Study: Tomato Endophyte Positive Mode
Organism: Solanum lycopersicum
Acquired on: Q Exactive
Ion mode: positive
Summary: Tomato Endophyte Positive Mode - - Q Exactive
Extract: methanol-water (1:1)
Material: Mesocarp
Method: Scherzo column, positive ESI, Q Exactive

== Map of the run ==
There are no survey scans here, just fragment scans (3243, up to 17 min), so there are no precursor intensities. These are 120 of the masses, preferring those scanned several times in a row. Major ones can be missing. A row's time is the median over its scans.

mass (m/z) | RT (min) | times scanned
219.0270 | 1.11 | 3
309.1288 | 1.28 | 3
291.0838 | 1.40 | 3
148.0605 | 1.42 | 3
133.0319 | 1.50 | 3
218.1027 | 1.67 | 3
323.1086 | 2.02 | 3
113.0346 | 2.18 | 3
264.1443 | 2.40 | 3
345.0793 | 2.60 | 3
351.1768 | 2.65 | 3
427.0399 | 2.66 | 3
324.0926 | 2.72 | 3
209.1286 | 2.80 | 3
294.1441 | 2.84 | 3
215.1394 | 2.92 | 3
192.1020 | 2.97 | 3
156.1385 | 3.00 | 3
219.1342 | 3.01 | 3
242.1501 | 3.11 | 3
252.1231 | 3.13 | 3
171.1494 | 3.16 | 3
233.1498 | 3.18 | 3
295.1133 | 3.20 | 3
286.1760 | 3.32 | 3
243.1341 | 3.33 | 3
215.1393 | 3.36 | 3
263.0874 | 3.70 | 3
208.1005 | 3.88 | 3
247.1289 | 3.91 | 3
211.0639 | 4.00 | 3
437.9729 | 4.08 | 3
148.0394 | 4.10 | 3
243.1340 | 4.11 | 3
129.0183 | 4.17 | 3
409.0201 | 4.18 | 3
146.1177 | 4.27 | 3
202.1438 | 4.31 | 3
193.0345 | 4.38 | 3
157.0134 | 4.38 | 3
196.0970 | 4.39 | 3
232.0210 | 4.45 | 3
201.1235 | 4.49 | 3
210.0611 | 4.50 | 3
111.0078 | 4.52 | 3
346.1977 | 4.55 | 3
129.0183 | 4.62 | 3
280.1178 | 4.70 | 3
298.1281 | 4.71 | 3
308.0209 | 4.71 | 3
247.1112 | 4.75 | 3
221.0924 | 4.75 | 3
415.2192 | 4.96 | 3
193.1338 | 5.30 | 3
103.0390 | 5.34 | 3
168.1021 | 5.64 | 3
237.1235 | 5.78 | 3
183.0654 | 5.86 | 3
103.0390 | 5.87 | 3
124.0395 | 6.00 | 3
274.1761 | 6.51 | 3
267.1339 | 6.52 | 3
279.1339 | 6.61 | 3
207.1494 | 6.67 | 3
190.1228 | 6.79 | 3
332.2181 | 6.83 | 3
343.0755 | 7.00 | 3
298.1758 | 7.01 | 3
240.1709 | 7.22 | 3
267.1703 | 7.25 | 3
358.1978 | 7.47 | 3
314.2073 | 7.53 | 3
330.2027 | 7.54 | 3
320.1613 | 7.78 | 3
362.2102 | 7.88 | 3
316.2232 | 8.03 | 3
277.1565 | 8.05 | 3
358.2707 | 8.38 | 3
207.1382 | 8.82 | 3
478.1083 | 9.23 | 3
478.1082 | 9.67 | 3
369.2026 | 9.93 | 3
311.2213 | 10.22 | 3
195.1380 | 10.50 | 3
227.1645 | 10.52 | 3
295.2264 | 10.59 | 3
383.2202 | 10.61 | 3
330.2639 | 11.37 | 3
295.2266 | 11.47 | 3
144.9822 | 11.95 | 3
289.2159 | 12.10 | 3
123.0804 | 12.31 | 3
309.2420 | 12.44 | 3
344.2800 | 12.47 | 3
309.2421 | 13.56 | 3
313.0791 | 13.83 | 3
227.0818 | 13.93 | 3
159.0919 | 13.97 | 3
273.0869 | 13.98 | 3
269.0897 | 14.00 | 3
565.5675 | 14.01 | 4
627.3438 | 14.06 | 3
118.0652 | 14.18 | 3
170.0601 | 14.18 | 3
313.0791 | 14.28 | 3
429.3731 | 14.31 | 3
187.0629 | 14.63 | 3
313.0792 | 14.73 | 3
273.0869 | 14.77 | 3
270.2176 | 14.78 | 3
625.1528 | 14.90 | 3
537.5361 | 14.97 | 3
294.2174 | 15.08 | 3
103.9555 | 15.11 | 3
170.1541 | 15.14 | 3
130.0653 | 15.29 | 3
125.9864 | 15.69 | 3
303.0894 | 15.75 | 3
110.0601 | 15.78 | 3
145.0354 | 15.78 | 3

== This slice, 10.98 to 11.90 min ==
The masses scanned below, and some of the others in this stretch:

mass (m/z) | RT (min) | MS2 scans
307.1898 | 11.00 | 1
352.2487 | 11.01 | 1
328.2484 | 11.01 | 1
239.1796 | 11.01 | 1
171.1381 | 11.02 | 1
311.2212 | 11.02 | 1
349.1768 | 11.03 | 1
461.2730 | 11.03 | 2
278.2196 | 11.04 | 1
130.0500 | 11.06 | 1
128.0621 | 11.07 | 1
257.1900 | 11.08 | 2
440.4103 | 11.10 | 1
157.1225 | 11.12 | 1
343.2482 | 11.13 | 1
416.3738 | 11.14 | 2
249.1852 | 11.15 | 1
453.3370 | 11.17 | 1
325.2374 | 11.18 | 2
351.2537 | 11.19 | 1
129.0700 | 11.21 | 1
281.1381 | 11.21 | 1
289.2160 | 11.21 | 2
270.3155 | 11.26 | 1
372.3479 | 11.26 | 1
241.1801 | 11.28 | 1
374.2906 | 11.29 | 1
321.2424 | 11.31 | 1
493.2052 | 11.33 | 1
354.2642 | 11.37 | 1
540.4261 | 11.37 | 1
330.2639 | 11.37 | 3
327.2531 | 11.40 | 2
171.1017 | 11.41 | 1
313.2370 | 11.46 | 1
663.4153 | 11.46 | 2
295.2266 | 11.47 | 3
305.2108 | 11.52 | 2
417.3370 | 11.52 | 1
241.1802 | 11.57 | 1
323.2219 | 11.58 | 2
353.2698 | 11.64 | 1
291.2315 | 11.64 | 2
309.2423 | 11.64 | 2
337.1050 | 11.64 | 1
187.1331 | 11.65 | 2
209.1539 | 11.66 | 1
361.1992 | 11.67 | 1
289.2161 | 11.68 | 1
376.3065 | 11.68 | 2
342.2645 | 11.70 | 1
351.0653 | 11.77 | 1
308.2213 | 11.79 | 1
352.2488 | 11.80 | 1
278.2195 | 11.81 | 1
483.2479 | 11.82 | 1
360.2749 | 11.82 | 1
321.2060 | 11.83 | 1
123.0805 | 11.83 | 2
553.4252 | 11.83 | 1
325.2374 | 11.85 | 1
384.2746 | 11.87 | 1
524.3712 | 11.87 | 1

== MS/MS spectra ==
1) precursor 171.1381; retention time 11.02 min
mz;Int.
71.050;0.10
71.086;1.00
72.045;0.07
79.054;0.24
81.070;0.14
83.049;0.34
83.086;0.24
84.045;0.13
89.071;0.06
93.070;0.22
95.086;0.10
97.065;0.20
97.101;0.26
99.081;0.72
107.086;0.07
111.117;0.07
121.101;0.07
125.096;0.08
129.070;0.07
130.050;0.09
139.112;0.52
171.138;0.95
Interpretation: The ion is C10H19O2+.
Fragment ions: m/z 171.138 C10H19O2+ precursor; m/z 139.112 C9H15O+; m/z 125.096 C8H13O+; m/z 121.101 C9H13+; m/z 111.117 C8H15+; m/z 107.086 C8H11+; m/z 99.081 C6H11O+; m/z 97.101 C7H13+; m/z 97.065 C6H9O+; m/z 95.086 C7H11+; m/z 93.070 C7H9+; m/z 83.086 C6H11+; m/z 83.049 C5H7O+; m/z 81.070 C6H9+; m/z 79.054 C6H7+; m/z 71.086 C5H11+; m/z 71.050 C4H7O+

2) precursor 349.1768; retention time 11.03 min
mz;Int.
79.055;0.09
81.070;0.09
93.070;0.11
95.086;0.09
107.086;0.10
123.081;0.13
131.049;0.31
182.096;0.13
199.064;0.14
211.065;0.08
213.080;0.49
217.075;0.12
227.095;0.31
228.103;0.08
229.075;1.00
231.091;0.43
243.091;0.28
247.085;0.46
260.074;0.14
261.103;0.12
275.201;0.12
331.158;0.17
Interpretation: Ion formula probably C18H30KO4+. This scan alone may not settle the call. Some main peaks are unassigned, so the spectrum may be mixed.

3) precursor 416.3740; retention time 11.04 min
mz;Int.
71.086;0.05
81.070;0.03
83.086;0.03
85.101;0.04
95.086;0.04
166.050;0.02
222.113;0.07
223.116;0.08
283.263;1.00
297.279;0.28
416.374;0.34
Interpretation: The ion is C24H50NO4+.
Fragment ions: m/z 416.374 C24H50NO4+ precursor; m/z 297.279 C19H37O2+; m/z 283.263 C18H35O2+; m/z 71.086 C5H11+

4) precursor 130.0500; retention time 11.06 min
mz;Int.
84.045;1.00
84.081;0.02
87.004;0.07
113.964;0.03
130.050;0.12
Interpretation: Ion C5H8NO3+, likely [M+H]+ of C5H7NO3; structure open.
Fragment ions: m/z 130.050 C5H8NO3+ precursor; m/z 84.045 C4H6NO+
Candidates for C5H7NO3 [M+H]+, with the chance of each: Pyroglutamic acid, O=C1CCC(C(=O)O)N1 (27%); other (73%)

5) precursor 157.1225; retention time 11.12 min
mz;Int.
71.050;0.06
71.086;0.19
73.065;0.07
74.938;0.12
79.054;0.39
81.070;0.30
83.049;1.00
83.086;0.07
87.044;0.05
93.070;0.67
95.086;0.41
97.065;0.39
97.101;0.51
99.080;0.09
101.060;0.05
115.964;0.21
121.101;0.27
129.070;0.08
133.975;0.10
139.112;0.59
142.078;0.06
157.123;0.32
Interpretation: The ion is C9H17O2+.
Fragment ions: m/z 157.123 C9H17O2+ precursor; m/z 139.112 C9H15O+; m/z 121.101 C9H13+; m/z 101.060 C5H9O2+; m/z 99.080 C6H11O+; m/z 97.101 C7H13+; m/z 97.065 C6H9O+; m/z 95.086 C7H11+; m/z 93.070 C7H9+; m/z 87.044 C4H7O2+; m/z 83.086 C6H11+; m/z 83.049 C5H7O+; m/z 81.070 C6H9+; m/z 79.054 C6H7+; m/z 73.065 C4H9O+; m/z 71.086 C5H11+; m/z 71.050 C4H7O+

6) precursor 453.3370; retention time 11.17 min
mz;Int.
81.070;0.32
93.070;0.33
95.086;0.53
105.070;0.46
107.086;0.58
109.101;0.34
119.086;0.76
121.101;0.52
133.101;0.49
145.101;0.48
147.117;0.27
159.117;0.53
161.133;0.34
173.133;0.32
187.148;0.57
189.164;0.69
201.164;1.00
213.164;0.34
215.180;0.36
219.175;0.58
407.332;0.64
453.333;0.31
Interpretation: The ion is C30H45O3+. Likely class: Prenol lipids.
Fragment ions: m/z 453.333 C30H45O3+ precursor; m/z 407.332 C29H43O+; m/z 219.175 C15H23O+; m/z 215.180 C16H23+; m/z 213.164 C16H21+; m/z 201.164 C15H21+; m/z 189.164 C14H21+; m/z 187.148 C14H19+; m/z 173.133 C13H17+; m/z 161.133 C12H17+; m/z 159.117 C12H15+; m/z 147.117 C11H15+; m/z 145.101 C11H13+; m/z 133.101 C10H13+; m/z 121.101 C9H13+; m/z 119.086 C9H11+; m/z 109.101 C8H13+; m/z 107.086 C8H11+; m/z 105.070 C8H9+; m/z 95.086 C7H11+; m/z 93.070 C7H9+; m/z 81.070 C6H9+

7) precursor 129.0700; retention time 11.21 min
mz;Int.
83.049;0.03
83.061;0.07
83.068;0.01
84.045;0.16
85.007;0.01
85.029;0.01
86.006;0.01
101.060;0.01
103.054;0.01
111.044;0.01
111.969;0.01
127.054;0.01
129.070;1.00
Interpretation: Ion formula probably C10H9+.

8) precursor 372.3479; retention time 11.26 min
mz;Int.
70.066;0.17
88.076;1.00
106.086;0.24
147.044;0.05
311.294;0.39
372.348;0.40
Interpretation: Ion C22H46NO3+, likely [M+H]+ of C22H45NO3; structure open. Likely class: Fatty Acyls.
Fragment ions: m/z 372.348 C22H46NO3+ precursor; m/z 311.294 C20H39O2+; m/z 106.086 C4H12NO2+; m/z 88.076 C4H10NO+; m/z 70.066 C4H8N+

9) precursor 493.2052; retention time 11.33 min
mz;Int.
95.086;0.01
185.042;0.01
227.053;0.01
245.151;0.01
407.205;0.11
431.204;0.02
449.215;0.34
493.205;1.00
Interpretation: Ion C23H34NaO10+, likely [M+Na]+ of C23H34O10; structure open.
Fragment ions: m/z 493.205 C23H34NaO10+ precursor; m/z 449.215 C22H34NaO8+; m/z 431.204 C22H32NaO7+; m/z 407.205 C20H32NaO7+

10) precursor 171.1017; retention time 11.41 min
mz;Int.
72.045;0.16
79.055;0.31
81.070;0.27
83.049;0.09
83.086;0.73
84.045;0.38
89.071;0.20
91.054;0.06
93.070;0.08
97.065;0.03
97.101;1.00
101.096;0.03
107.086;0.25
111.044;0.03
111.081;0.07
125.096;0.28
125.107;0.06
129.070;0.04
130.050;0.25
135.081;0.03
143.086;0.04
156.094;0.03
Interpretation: Ion C9H15O3+, likely [M+H]+ of C9H14O3; structure open.
Fragment ions: m/z 125.096 C8H13O+; m/z 111.081 C7H11O+; m/z 107.086 C8H11+; m/z 97.101 C7H13+; m/z 93.070 C7H9+; m/z 91.054 C7H7+; m/z 83.086 C6H11+; m/z 83.049 C5H7O+; m/z 81.070 C6H9+; m/z 79.055 C6H7+

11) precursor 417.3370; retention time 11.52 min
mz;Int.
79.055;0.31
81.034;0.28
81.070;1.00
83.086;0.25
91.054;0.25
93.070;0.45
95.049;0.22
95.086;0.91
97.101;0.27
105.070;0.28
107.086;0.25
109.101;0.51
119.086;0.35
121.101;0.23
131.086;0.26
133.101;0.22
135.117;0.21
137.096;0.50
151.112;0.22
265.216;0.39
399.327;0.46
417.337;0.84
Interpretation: The ion is C27H45O3+.
Fragment ions: m/z 417.337 C27H45O3+ precursor; m/z 399.327 C27H43O2+; m/z 265.216 C17H29O2+; m/z 151.112 C10H15O+; m/z 137.096 C9H13O+; m/z 135.117 C10H15+; m/z 133.101 C10H13+; m/z 131.086 C10H11+; m/z 121.101 C9H13+; m/z 119.086 C9H11+; m/z 109.101 C8H13+; m/z 107.086 C8H11+; m/z 105.070 C8H9+; m/z 97.101 C7H13+; m/z 95.086 C7H11+; m/z 95.049 C6H7O+; m/z 93.070 C7H9+; m/z 91.054 C7H7+; m/z 83.086 C6H11+; m/z 81.070 C6H9+; m/z 81.034 C5H5O+; m/z 79.055 C6H7+

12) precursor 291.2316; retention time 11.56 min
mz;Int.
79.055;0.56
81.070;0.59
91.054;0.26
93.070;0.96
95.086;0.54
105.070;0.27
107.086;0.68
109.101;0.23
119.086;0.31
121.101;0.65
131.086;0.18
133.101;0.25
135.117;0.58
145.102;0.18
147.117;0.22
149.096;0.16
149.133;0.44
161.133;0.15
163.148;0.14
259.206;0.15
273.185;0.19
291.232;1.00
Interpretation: The ion is C19H31O2+.
Fragment ions: m/z 291.232 C19H31O2+ precursor; m/z 259.206 C18H27O+; m/z 163.148 C12H19+; m/z 161.133 C12H17+; m/z 149.133 C11H17+; m/z 149.096 C10H13O+; m/z 147.117 C11H15+; m/z 145.102 C11H13+; m/z 135.117 C10H15+; m/z 133.101 C10H13+; m/z 131.086 C10H11+; m/z 121.101 C9H13+; m/z 119.086 C9H11+; m/z 109.101 C8H13+; m/z 107.086 C8H11+; m/z 105.070 C8H9+; m/z 95.086 C7H11+; m/z 93.070 C7H9+; m/z 91.054 C7H7+; m/z 81.070 C6H9+; m/z 79.055 C6H7+

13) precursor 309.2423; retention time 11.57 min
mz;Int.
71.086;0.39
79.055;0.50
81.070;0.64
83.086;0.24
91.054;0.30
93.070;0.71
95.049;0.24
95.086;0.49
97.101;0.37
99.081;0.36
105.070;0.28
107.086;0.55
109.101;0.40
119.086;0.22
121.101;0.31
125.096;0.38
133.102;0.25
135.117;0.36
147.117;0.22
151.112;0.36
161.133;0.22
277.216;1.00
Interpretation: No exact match. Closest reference: FA 18:3;O ([M+H]+ 295.2268), shifted by +14.0157 (+CH2). (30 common, 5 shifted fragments) So [M+H]+ of C19H32O3. Likely change: one more CH2 (methylated form or homolog). The link is tentative.
Fragment ions: m/z 277.216 C18H29O2+; m/z 161.133 C12H17+; m/z 151.112 C10H15O+; m/z 147.117 C11H15+; m/z 135.117 C10H15+; m/z 133.102 C10H13+; m/z 125.096 C8H13O+; m/z 121.101 C9H13+; m/z 119.086 C9H11+; m/z 109.101 C8H13+; m/z 107.086 C8H11+; m/z 105.070 C8H9+; m/z 99.081 C6H11O+; m/z 97.101 C7H13+; m/z 95.086 C7H11+; m/z 95.049 C6H7O+; m/z 93.070 C7H9+; m/z 91.054 C7H7+; m/z 83.086 C6H11+; m/z 81.070 C6H9+; m/z 79.055 C6H7+; m/z 71.086 C5H11+

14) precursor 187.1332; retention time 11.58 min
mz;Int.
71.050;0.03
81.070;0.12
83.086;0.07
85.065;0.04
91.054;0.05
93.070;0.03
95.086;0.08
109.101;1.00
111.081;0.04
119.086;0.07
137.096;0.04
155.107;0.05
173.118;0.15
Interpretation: The ion is C10H19O3+.
Fragment ions: m/z 173.118 C9H17O3+; m/z 155.107 C9H15O2+; m/z 137.096 C9H13O+; m/z 119.086 C9H11+; m/z 111.081 C7H11O+; m/z 109.101 C8H13+; m/z 95.086 C7H11+; m/z 91.054 C7H7+; m/z 85.065 C5H9O+; m/z 83.086 C6H11+; m/z 81.070 C6H9+

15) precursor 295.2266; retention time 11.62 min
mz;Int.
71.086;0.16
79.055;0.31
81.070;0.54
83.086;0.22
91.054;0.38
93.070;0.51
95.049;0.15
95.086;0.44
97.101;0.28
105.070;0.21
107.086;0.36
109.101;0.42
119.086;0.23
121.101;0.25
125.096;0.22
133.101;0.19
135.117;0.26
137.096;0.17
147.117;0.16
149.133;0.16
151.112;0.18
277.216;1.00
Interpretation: C18H30O3, [M+H]+: FA 18:3;O or an isomer (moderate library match).
Fragment ions: m/z 277.216 C18H29O2+; m/z 151.112 C10H15O+; m/z 149.133 C11H17+; m/z 147.117 C11H15+; m/z 137.096 C9H13O+; m/z 135.117 C10H15+; m/z 133.101 C10H13+; m/z 125.096 C8H13O+; m/z 121.101 C9H13+; m/z 119.086 C9H11+; m/z 109.101 C8H13+; m/z 107.086 C8H11+; m/z 105.070 C8H9+; m/z 97.101 C7H13+; m/z 95.086 C7H11+; m/z 95.049 C6H7O+; m/z 93.070 C7H9+; m/z 91.054 C7H7+; m/z 83.086 C6H11+; m/z 81.070 C6H9+; m/z 79.055 C6H7+; m/z 71.086 C5H11+

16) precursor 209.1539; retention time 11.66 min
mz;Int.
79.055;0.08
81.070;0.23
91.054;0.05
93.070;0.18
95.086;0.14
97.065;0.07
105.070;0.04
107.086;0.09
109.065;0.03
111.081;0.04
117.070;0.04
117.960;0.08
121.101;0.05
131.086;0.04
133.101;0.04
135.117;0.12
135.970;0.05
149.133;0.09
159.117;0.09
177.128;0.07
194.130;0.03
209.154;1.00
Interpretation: The ion is C13H21O2+.
Fragment ions: m/z 209.154 C13H21O2+ precursor; m/z 194.130 C12H18O2+•; m/z 177.128 C12H17O+; m/z 159.117 C12H15+; m/z 149.133 C11H17+; m/z 135.117 C10H15+; m/z 133.101 C10H13+; m/z 131.086 C10H11+; m/z 121.101 C9H13+; m/z 111.081 C7H11O+; m/z 109.065 C7H9O+; m/z 107.086 C8H11+; m/z 105.070 C8H9+; m/z 97.065 C6H9O+; m/z 95.086 C7H11+; m/z 93.070 C7H9+; m/z 91.054 C7H7+; m/z 81.070 C6H9+; m/z 79.055 C6H7+

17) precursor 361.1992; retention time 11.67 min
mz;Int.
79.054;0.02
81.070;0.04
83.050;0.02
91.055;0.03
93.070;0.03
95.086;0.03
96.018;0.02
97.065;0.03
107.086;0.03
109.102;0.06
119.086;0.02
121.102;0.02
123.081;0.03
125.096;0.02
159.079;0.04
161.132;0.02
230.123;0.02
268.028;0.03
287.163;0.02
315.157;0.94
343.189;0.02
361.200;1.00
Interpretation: Ion C19H30NaO5+, likely [M+Na]+ of C19H30O5; structure open.
Fragment ions: m/z 361.200 C19H30NaO5+ precursor; m/z 315.157 C17H24NaO4+; m/z 159.079 C9H12NaO+; m/z 109.102 C8H13+

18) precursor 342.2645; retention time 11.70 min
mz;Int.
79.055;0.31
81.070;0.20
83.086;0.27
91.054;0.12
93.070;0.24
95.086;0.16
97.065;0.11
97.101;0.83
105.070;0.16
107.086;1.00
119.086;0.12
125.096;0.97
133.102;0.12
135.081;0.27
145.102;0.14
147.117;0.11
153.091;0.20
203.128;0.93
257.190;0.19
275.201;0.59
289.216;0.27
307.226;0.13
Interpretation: The ion is C19H36NO4+.
Fragment ions: m/z 307.226 C19H31O3+; m/z 289.216 C19H29O2+; m/z 275.201 C18H27O2+; m/z 257.190 C18H25O+; m/z 203.128 C10H19O4+; m/z 153.091 C9H13O2+; m/z 147.117 C11H15+; m/z 145.102 C11H13+; m/z 135.081 C9H11O+; m/z 133.102 C10H13+; m/z 125.096 C8H13O+; m/z 119.086 C9H11+; m/z 107.086 C8H11+; m/z 105.070 C8H9+; m/z 97.101 C7H13+; m/z 97.065 C6H9O+; m/z 95.086 C7H11+; m/z 93.070 C7H9+; m/z 91.054 C7H7+; m/z 83.086 C6H11+; m/z 81.070 C6H9+; m/z 79.055 C6H7+

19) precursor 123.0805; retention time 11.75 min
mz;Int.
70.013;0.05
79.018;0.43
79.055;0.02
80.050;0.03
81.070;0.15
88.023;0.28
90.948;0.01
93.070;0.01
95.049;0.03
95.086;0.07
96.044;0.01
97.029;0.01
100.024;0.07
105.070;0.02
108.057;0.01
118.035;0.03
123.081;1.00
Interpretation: Ion C8H11O+, likely [M+H]+ of C8H10O; structure open.
Fragment ions: m/z 123.081 C8H11O+ precursor; m/z 95.086 C7H11+; m/z 95.049 C6H7O+; m/z 81.070 C6H9+; m/z 79.055 C6H7+; m/z 79.018 C5H3O+
Candidates for C8H10O [M+H]+, with the chance of each: 4-Ethylphenol, CCc1ccc(O)cc1 (13%); 1-Phenylethanol, CC(O)c1ccccc1 (5%); 2-Methylbenzyl alcohol, Cc1ccccc1CO (4%); 2,6-Xylenol, Cc1cccc(C)c1O (3%); other (75%)

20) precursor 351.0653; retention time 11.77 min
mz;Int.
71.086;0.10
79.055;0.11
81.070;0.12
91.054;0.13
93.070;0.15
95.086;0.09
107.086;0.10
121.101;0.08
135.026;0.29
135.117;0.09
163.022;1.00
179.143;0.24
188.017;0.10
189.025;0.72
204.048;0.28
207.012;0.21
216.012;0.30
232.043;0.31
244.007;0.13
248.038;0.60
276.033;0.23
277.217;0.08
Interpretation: Ion formula probably C15H15N2O6S+.
Fragment ions: m/z 276.033 C13H10NO4S+; m/z 248.038 C12H10NO3S+; m/z 232.043 C12H10NO2S+; m/z 216.012 C11H6NO2S+; m/z 207.012 C10H7O3S+; m/z 204.048 C11H10NOS+; m/z 189.025 C10H7NOS+•; m/z 188.017 C10H6NOS+; m/z 163.022 C9H7OS+; m/z 135.026 C8H7S+; m/z 107.086 C8H11+; m/z 95.086 C7H11+; m/z 93.070 C7H9+; m/z 91.054 C7H7+; m/z 81.070 C6H9+; m/z 79.055 C6H7+

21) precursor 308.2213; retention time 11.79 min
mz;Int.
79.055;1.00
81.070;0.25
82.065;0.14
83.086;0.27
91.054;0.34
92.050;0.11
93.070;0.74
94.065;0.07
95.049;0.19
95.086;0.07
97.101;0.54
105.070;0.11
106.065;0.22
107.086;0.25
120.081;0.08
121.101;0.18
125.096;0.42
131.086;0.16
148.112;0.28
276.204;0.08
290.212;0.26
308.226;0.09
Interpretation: The ion is C18H30NO3+.
Fragment ions: m/z 308.226 C18H30NO3+ precursor; m/z 290.212 C18H28NO2+; m/z 148.112 C10H14N+; m/z 131.086 C10H11+; m/z 125.096 C8H13O+; m/z 121.101 C9H13+; m/z 120.081 C8H10N+; m/z 107.086 C8H11+; m/z 106.065 C7H8N+; m/z 105.070 C8H9+; m/z 97.101 C7H13+; m/z 95.086 C7H11+; m/z 95.049 C6H7O+; m/z 94.065 C6H8N+; m/z 93.070 C7H9+; m/z 92.050 C6H6N+; m/z 91.054 C7H7+; m/z 83.086 C6H11+; m/z 82.065 C5H8N+; m/z 81.070 C6H9+; m/z 79.055 C6H7+

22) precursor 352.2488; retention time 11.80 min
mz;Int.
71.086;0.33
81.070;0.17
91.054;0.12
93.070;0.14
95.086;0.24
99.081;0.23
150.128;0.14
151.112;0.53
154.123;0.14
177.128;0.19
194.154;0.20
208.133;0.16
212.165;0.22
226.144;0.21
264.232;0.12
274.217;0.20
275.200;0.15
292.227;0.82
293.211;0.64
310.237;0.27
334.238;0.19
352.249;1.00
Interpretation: The ion is C20H34NO4+.
Fragment ions: m/z 352.249 C20H34NO4+ precursor; m/z 334.238 C20H32NO3+; m/z 310.237 C18H32NO3+; m/z 293.211 C18H29O3+; m/z 292.227 C18H30NO2+; m/z 275.200 C18H27O2+; m/z 274.217 C18H28NO+; m/z 264.232 C17H30NO+; m/z 226.144 C12H20NO3+; m/z 212.165 C12H22NO2+; m/z 208.133 C12H18NO2+; m/z 194.154 C12H20NO+; m/z 177.128 C12H17O+; m/z 154.123 C9H16NO+; m/z 151.112 C10H15O+; m/z 150.128 C10H16N+; m/z 99.081 C6H11O+; m/z 95.086 C7H11+; m/z 93.070 C7H9+; m/z 91.054 C7H7+; m/z 81.070 C6H9+; m/z 71.086 C5H11+

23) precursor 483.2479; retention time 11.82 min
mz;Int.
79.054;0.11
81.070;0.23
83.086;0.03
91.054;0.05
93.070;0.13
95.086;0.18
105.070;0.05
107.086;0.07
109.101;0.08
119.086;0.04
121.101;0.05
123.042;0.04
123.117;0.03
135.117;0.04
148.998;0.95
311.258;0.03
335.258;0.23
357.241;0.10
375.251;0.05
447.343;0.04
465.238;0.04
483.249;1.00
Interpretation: Ion formula probably C23H41NaO7P+.
Fragment ions: m/z 483.249 C23H41NaO7P+ precursor; m/z 375.251 C21H36NaO4+; m/z 335.258 C21H35O3+; m/z 148.998 C2H7NaO4P+; m/z 123.042 C5H8NaO2+; m/z 121.101 C9H13+; m/z 109.101 C8H13+; m/z 107.086 C8H11+; m/z 105.070 C8H9+; m/z 95.086 C7H11+; m/z 93.070 C7H9+; m/z 91.054 C7H7+; m/z 81.070 C6H9+; m/z 79.054 C6H7+
Candidates for C23H41O7P [M+Na]+, with the chance of each: CCC=CCC=CCC=CCCCCCCCC(=O)OCC(O)COP(=O)(O)OCC (47%); other (53%)

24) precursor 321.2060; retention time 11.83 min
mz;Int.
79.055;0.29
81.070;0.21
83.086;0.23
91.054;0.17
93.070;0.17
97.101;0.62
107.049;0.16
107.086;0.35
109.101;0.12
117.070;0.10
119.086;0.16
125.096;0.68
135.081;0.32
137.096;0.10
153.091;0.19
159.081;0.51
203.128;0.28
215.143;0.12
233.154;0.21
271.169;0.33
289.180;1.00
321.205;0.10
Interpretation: Ion C19H29O4+, likely [M+H]+ of C19H28O4; structure open.
Fragment ions: m/z 321.205 C19H29O4+ precursor; m/z 289.180 C18H25O3+; m/z 271.169 C18H23O2+; m/z 233.154 C15H21O2+; m/z 215.143 C15H19O+; m/z 203.128 C10H19O4+; m/z 159.081 C11H11O+; m/z 153.091 C9H13O2+; m/z 137.096 C9H13O+; m/z 135.081 C9H11O+; m/z 125.096 C8H13O+; m/z 119.086 C9H11+; m/z 117.070 C9H9+; m/z 109.101 C8H13+; m/z 107.086 C8H11+; m/z 107.049 C7H7O+; m/z 97.101 C7H13+; m/z 93.070 C7H9+; m/z 91.054 C7H7+; m/z 83.086 C6H11+; m/z 81.070 C6H9+; m/z 79.055 C6H7+

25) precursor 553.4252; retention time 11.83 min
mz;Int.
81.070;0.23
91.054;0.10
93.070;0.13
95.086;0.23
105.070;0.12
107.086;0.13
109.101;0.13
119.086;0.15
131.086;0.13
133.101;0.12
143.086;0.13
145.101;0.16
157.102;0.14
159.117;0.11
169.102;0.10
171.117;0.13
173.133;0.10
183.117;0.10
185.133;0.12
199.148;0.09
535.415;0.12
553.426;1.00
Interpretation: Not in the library, but it fragments like Panaxatriol (CC1(C)CCCC(C)(C2CCC3(C)C2C(O)CC2C4(C)CCC(O)C(C)(C)C4C(O)CC23C)O1) offset by +76.0313 = +C6H4. (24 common, 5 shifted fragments) So [M+H]+ of C36H56O4. The link is tentative.
Fragment ions: m/z 553.426 C36H57O4+ precursor; m/z 199.148 C15H19+; m/z 185.133 C14H17+; m/z 183.117 C14H15+; m/z 173.133 C13H17+; m/z 171.117 C13H15+; m/z 169.102 C13H13+; m/z 159.117 C12H15+; m/z 157.102 C12H13+; m/z 145.101 C11H13+; m/z 143.086 C11H11+; m/z 133.101 C10H13+; m/z 131.086 C10H11+; m/z 119.086 C9H11+; m/z 109.101 C8H13+; m/z 107.086 C8H11+; m/z 105.070 C8H9+; m/z 95.086 C7H11+; m/z 93.070 C7H9+; m/z 91.054 C7H7+; m/z 81.070 C6H9+

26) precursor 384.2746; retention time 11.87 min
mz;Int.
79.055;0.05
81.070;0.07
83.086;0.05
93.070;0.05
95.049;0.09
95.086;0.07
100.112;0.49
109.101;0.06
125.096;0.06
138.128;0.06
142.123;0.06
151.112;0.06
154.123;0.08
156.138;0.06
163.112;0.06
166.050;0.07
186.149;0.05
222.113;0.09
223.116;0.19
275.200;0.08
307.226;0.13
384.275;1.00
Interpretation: Ion formula probably C21H38NO5+.
Fragment ions: m/z 384.275 C21H38NO5+ precursor; m/z 307.226 C19H31O3+; m/z 275.200 C18H27O2+; m/z 186.149 C10H20NO2+; m/z 166.050 C8H8NO3+; m/z 163.112 C11H15O+; m/z 156.138 C9H18NO+; m/z 154.123 C9H16NO+; m/z 151.112 C10H15O+; m/z 142.123 C8H16NO+; m/z 138.128 C9H16N+; m/z 125.096 C8H13O+; m/z 109.101 C8H13+; m/z 100.112 C6H14N+; m/z 95.086 C7H11+; m/z 95.049 C6H7O+; m/z 93.070 C7H9+; m/z 83.086 C6H11+; m/z 81.070 C6H9+; m/z 79.055 C6H7+

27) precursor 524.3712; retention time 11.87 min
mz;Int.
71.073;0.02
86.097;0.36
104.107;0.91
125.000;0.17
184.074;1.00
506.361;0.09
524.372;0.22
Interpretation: Level 3: LPC 18:0 | C26H54NO7P | [M+H]+.
Fragment ions: m/z 524.372 C26H55NO7P+ precursor; m/z 506.361 C26H53NO6P+; m/z 184.074 C5H15NO4P+; m/z 125.000 C2H6O4P+; m/z 104.107 C5H14NO+; m/z 86.097 C5H12N+

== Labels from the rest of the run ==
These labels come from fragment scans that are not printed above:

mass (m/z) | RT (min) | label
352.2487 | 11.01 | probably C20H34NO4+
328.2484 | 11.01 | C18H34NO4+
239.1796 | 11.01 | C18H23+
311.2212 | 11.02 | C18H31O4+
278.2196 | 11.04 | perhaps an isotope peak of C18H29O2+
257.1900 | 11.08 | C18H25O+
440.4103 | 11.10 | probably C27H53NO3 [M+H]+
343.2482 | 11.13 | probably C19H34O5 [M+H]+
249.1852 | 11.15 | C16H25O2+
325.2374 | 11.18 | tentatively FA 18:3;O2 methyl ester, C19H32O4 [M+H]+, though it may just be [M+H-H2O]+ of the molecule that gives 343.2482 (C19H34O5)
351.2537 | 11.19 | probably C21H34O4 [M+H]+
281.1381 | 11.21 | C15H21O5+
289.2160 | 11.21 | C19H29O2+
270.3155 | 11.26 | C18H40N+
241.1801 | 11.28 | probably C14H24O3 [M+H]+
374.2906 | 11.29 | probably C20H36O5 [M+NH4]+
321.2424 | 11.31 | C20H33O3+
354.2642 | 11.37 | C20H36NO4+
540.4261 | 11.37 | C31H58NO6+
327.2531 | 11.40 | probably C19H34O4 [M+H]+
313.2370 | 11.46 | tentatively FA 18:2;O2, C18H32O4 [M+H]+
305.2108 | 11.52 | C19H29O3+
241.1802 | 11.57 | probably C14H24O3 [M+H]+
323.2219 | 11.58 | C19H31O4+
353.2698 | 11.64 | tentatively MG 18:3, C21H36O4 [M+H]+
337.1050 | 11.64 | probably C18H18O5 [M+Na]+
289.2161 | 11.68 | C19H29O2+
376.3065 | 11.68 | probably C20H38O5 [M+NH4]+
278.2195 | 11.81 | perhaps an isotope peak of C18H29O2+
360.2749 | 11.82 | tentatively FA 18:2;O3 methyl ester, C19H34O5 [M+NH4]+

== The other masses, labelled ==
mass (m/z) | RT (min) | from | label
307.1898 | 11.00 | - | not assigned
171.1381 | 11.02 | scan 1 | C10H19O2+
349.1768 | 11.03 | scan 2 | tentatively C18H30KO4+ (the spectrum may be mixed)
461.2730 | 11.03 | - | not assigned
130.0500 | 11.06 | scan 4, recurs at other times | probably C5H7NO3 [M+H]+ (perhaps background, or a peak's tail)
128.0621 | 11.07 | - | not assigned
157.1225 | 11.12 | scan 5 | C9H17O2+
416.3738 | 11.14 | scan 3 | C24H50NO4+
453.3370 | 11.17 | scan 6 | C30H45O3+
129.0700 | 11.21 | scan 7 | tentatively C10H9+
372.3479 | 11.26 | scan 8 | probably C22H45NO3 [M+H]+
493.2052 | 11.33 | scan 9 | probably C23H34O10 [M+Na]+
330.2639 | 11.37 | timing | probably [M+NH4]+ of the molecule that gives 313.2370 (tentatively FA 18:2;O2)
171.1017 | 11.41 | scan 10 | probably C9H14O3 [M+H]+
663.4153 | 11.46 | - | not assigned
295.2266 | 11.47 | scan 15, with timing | tentatively FA 18:3;O or an isomer, C18H30O3 [M+H]+, though it may just be [M+H-H2O]+ of the molecule that gives 313.2370 (tentatively FA 18:2;O2)
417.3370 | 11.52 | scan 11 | C27H45O3+
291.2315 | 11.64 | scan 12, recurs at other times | C19H31O2+ (perhaps background, or a peak's tail)
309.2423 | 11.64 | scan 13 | probably C19H32O3 [M+H]+
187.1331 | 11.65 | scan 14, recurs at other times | C10H19O3+ (perhaps background, or a peak's tail)
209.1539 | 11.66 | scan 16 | C13H21O2+
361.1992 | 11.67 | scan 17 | probably C19H30O5 [M+Na]+
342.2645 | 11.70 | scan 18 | C19H36NO4+
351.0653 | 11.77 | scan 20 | tentatively C15H15N2O6S+
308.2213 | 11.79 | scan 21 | C18H30NO3+
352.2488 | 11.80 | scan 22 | C20H34NO4+
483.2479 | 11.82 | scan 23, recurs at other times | tentatively C23H41NaO7P+ (perhaps background, or a peak's tail)
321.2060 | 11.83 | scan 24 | probably C19H28O4 [M+H]+
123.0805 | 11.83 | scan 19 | probably C8H10O [M+H]+
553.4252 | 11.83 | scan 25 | probably C36H56O4 [M+H]+
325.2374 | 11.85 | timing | probably [M+H-H2O]+ of the molecule that gives 360.2749 (tentatively FA 18:2;O3 methyl ester)
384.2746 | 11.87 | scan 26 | tentatively C21H38NO5+
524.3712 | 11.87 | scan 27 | LPC 18:0, C26H54NO7P [M+H]+

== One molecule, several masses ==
- At 11.46 min, 2 masses probably come from one molecule, tentatively FA 18:2;O2 (C18H32O4): 313.2370 [M+H]+ and 330.2639 [M+NH4]+.
- At 11.82 min, 2 masses probably come from one molecule, tentatively FA 18:2;O3 methyl ester (C19H34O5): 360.2749 [M+NH4]+ and 325.2374 [M+H-H2O]+.